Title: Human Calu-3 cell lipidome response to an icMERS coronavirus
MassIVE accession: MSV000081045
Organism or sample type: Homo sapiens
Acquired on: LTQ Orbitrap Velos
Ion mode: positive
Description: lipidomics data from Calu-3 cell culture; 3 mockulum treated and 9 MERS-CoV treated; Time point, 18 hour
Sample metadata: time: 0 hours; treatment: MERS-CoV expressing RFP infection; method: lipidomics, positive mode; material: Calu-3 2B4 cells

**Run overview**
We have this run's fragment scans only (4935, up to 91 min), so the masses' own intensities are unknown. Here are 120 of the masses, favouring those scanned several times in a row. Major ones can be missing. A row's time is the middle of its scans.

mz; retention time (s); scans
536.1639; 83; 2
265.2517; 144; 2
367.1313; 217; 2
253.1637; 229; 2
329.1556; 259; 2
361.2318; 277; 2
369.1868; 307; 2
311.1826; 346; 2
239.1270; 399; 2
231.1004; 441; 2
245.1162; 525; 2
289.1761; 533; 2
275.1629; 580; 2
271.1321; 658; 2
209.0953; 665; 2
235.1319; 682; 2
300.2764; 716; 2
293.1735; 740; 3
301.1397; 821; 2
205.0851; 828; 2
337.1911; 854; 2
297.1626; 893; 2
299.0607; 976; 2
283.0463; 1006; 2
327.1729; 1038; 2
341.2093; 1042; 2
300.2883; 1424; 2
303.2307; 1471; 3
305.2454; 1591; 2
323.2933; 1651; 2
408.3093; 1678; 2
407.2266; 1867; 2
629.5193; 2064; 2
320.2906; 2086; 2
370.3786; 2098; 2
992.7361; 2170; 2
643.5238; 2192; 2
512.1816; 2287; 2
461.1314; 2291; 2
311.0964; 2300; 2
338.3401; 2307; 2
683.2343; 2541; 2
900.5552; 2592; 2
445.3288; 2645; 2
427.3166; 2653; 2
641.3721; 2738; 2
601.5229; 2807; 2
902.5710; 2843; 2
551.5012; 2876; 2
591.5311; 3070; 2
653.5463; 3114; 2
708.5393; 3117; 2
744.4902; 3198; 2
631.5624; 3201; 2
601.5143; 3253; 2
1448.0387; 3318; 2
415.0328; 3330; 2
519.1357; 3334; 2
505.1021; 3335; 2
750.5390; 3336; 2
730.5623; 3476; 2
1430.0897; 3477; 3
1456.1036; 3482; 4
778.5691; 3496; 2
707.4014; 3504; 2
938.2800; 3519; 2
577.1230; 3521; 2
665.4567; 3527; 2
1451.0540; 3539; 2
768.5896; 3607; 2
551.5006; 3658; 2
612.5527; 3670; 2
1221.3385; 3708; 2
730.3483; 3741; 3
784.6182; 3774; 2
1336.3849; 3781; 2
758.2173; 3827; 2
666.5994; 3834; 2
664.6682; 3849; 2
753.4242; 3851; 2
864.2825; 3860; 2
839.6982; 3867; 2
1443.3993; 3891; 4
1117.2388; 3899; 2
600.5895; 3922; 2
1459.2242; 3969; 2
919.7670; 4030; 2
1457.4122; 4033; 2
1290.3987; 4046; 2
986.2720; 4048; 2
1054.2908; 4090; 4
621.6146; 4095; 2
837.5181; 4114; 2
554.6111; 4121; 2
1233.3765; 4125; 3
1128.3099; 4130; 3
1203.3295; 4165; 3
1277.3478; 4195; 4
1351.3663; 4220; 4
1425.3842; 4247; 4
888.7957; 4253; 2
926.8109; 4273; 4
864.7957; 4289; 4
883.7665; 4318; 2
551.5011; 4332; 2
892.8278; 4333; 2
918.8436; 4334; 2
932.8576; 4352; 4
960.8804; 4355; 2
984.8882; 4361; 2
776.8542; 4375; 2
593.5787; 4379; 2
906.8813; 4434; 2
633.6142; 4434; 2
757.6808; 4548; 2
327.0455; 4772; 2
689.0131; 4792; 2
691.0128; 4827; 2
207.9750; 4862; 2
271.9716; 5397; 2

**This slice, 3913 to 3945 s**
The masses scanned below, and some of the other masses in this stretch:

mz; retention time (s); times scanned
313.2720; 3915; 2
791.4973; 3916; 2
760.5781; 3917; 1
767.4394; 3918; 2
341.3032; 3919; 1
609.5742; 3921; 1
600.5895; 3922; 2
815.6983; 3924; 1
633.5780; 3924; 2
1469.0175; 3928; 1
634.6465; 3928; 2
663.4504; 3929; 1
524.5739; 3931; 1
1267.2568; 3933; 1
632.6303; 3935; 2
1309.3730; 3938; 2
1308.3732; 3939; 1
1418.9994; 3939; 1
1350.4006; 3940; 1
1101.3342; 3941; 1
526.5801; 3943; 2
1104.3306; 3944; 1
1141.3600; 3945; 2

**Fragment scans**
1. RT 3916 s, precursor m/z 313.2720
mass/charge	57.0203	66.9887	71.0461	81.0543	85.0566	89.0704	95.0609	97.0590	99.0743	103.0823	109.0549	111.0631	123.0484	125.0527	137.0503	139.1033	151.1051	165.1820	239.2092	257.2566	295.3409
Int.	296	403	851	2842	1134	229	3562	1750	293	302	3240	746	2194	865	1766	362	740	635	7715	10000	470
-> Best ion formula, uncertain: C19H37O3+. This scan alone may not settle the call. Much of the strong signal is not assigned to this ion.

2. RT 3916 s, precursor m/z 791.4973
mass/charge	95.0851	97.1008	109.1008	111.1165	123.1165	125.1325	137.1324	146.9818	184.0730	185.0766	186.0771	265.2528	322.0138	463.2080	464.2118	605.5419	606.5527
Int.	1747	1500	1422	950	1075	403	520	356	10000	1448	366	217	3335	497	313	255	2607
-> Low-mass fragments fit 137.1324 C10H17+, 123.1165 C9H15+, 111.1165 C8H15+, 109.1008 C8H13+, 97.1008 C7H13+, 95.0851 C7H11+. No confident formula. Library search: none.

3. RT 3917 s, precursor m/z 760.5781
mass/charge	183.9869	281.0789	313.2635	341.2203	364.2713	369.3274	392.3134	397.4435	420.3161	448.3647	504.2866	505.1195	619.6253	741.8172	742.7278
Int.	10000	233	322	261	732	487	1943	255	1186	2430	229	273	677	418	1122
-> Best ion formula, uncertain: C42H83NO8P+. This scan alone may not settle the call.

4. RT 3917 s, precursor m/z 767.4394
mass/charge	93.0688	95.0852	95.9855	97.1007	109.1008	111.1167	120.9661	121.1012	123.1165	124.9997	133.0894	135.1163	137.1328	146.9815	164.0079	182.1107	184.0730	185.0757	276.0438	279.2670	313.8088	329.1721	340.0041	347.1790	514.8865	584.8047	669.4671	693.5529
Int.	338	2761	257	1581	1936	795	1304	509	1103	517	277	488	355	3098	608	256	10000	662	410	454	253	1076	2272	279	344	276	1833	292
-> Neutral losses: H3PO4 to 669.4671. Low-mass fragments fit 123.1165 C9H15+, 121.1012 C9H13+, 111.1167 C8H15+, 109.1008 C8H13+, 97.1007 C7H13+, 95.0852 C7H11+. No confident formula. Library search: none.

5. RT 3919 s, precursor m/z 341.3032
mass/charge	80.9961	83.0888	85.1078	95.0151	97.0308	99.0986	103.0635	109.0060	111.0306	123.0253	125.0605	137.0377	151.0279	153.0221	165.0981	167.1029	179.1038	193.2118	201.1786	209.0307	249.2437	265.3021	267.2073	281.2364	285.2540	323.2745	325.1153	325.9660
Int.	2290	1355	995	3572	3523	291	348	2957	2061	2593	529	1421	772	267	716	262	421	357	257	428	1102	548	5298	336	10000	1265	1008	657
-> Best ion formula, uncertain: C21H41O3+. This scan alone may not settle the call. Much of the strong signal is not assigned to this ion.

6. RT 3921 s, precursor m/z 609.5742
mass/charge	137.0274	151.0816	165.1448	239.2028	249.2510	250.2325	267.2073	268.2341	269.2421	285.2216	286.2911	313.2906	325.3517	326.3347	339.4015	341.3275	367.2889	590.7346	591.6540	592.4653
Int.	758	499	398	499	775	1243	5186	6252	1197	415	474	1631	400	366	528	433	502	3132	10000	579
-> Reads as inorganic or metal-containing ion. This scan alone may not settle the call.

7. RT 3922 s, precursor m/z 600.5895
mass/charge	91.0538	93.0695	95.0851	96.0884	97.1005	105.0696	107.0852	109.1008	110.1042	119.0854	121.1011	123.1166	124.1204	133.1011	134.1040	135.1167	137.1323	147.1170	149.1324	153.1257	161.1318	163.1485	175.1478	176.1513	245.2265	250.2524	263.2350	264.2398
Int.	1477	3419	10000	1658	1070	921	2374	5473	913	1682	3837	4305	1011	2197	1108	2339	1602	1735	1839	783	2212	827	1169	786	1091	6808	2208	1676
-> Best ion formula, uncertain: C37H78NO4+. Another ion of the same compound would help confirm this.
Annotated peaks: m/z 250.2524 C17H32N+; m/z 245.2265 C18H29+; m/z 175.1478 C13H19+; m/z 163.1485 C12H19+; m/z 161.1318 C12H17+; m/z 149.1324 C11H17+; m/z 147.1170 C11H15+; m/z 137.1323 C10H17+; m/z 135.1167 C10H15+; m/z 133.1011 C10H13+; m/z 123.1166 C9H15+; m/z 121.1011 C9H13+; m/z 119.0854 C9H11+; m/z 109.1008 C8H13+; m/z 107.0852 C8H11+; m/z 105.0696 C8H9+; m/z 97.1005 C7H13+; m/z 95.0851 C7H11+; m/z 93.0695 C7H9+; m/z 91.0538 C7H7+

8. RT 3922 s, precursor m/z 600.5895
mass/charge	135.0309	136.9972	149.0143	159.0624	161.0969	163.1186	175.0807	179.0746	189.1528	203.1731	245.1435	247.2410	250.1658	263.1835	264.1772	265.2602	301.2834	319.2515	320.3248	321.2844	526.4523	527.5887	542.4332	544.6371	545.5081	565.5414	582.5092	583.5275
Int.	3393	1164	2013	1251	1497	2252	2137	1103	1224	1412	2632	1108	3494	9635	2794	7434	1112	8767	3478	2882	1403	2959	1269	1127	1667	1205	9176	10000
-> Best ion formula, uncertain: C37H78NO4+. Another ion of the same compound would help confirm this.

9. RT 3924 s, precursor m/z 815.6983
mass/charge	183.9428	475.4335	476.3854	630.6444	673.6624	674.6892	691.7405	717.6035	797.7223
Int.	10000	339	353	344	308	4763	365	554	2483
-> The ion is C47H96N2O6P+. This scan alone may not settle the call. Much of the strong signal is not assigned to this ion.

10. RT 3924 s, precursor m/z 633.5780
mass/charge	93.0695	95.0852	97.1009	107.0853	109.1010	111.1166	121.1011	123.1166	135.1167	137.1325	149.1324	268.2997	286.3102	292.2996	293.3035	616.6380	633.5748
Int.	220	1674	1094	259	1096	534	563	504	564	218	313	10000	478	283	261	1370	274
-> Best ion formula, uncertain: C41H77O4+. This scan alone may not settle the call. Much of the strong signal is not assigned to this ion.

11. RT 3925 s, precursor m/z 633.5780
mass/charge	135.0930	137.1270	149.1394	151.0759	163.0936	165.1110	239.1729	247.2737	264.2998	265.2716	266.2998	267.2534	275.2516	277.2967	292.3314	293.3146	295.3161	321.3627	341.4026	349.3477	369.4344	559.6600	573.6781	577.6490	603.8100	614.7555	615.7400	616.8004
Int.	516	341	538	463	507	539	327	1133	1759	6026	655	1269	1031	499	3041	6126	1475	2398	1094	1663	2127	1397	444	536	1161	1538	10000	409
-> Best ion formula, uncertain: C41H77O4+. This scan alone may not settle the call.

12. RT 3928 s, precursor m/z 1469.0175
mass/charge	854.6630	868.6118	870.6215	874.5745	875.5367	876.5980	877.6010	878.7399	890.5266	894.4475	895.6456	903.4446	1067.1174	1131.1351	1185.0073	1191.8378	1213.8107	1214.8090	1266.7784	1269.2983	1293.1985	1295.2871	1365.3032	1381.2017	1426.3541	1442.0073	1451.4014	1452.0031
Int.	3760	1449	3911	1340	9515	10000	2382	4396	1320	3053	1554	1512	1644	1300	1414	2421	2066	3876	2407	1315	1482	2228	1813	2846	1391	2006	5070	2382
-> Best ion formula, uncertain: C81H148NO17P2+. This scan alone may not settle the call.

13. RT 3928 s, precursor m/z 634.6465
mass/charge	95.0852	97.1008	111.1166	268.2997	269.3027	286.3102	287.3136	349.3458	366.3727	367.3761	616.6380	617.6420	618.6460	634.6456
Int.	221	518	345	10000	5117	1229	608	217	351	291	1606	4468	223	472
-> Likely formula C42H83NO2 ([M+H]+, ion C42H84NO2+).
Annotated peaks: m/z 634.6456 precursor; m/z 616.6380 C42H82NO+; m/z 286.3102 C18H40NO+; m/z 268.2997 C18H38N+; m/z 97.1008 C7H13+
Chance of each structure for C42H83NO2 [M+H]+: N-[(2S,3R)-3-hydroxyoctadecan-2-yl]tetracos-15-enamide, CCCCCCCCC=CCCCCCCCCCCCCCC(=O)NC(C)C(O)CCCCCCCCCCCCCCC 0.11; CCCCCCCCC=CCCCCCCCCCCCCCC(=O)NCCCCCCCCCCCCCCCCCCO (in silico) 0.06; something else 0.83

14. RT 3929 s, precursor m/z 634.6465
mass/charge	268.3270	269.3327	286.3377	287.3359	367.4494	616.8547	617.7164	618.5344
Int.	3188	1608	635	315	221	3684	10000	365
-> The ion is C42H84NO2+. This scan alone may not settle the call. Much of the strong signal is not assigned to this ion.

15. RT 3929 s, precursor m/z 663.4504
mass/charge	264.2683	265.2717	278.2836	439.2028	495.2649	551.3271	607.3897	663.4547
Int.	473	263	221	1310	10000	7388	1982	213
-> [M+H]+ of C42H63O4P; probably Tris(2,4-di-tert-butylphenyl)phosphate, CC(C)(C)c1ccc(OP(=O)(Oc2ccc(C(C)(C)C)cc2C(C)(C)C)Oc2ccc(C(C)(C)C)cc2C(C)(C)C)c(C(C)(C)C)c1 or a near isomer. Likely class: Organic phosphoric acids and derivatives.
Annotated peaks: m/z 663.4547 precursor; m/z 607.3897 C38H56O4P+; m/z 551.3271 C34H48O4P+; m/z 495.2649 C30H40O4P+; m/z 439.2028 C26H32O4P+
Chance of each structure for C42H63O4P [M+H]+: Tris(2,4-di-tert-butylphenyl)phosphate, CC(C)(C)c1ccc(OP(=O)(Oc2ccc(C(C)(C)C)cc2C(C)(C)C)Oc2ccc(C(C)(C)C)cc2C(C)(C)C)c(C(C)(C)C)c1 0.40; tris(3,5-ditert-butylphenyl) phosphate, CC(C)(C)c1cc(OP(=O)(Oc2cc(C(C)(C)C)cc(C(C)(C)C)c2)Oc2cc(C(C)(C)C)cc(C(C)(C)C)c2)cc(C(C)(C)C)c1 0.04; something else 0.56

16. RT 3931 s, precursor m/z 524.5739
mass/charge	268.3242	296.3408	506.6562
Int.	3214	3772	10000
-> Best ion formula, uncertain: C35H74NO+.

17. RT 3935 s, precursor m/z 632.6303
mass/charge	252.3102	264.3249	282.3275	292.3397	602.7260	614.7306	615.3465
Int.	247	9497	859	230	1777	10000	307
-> Best ion formula, uncertain: C42H82NO2+. This scan alone may not settle the call. Much of the strong signal is not assigned to this ion.

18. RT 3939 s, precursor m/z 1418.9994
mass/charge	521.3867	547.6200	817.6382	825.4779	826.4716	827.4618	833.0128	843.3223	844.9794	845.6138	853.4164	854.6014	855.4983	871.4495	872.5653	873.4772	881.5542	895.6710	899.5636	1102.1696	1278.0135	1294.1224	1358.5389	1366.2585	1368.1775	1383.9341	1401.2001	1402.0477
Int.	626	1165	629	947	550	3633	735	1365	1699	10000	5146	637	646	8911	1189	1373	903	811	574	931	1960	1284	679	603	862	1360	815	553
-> Best ion formula, uncertain: C77H146NO17P2+. Much of the strong signal is not assigned to this ion.

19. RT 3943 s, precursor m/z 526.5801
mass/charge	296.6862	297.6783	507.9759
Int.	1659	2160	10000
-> Reads as inorganic or metal-containing ion.

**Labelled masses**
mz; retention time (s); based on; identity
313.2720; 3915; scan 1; tentatively C19H37O3+ (the spectrum may be mixed)
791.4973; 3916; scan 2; unlabelled
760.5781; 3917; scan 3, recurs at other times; tentatively C42H83NO8P+ (perhaps background, or a peak's tail)
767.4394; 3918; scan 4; unlabelled
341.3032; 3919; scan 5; tentatively C21H41O3+ (the spectrum may be mixed)
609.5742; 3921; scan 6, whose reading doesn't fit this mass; unlabelled
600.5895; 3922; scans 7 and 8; tentatively C37H78NO4+
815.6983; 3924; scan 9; probably C47H96N2O6P+ (the spectrum may be mixed)
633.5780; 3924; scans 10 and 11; tentatively C41H77O4+ (the spectrum may be mixed)
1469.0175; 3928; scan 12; tentatively C81H148NO17P2+
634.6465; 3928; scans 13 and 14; probably C42H83NO2 [M+H]+
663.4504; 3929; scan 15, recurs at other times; likely Tris(2,4-di-tert-butylphenyl)phosphate or an isomer, C42H63O4P [M+H]+, usually a lab contaminant (perhaps background, or a peak's tail)
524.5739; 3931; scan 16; tentatively C35H74NO+
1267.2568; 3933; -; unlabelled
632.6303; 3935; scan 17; tentatively C42H82NO2+ (the spectrum may be mixed)
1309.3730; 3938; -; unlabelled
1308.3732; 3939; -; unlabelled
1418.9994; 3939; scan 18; tentatively C77H146NO17P2+ (the spectrum may be mixed)
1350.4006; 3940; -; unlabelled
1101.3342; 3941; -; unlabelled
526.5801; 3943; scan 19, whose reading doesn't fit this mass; unlabelled
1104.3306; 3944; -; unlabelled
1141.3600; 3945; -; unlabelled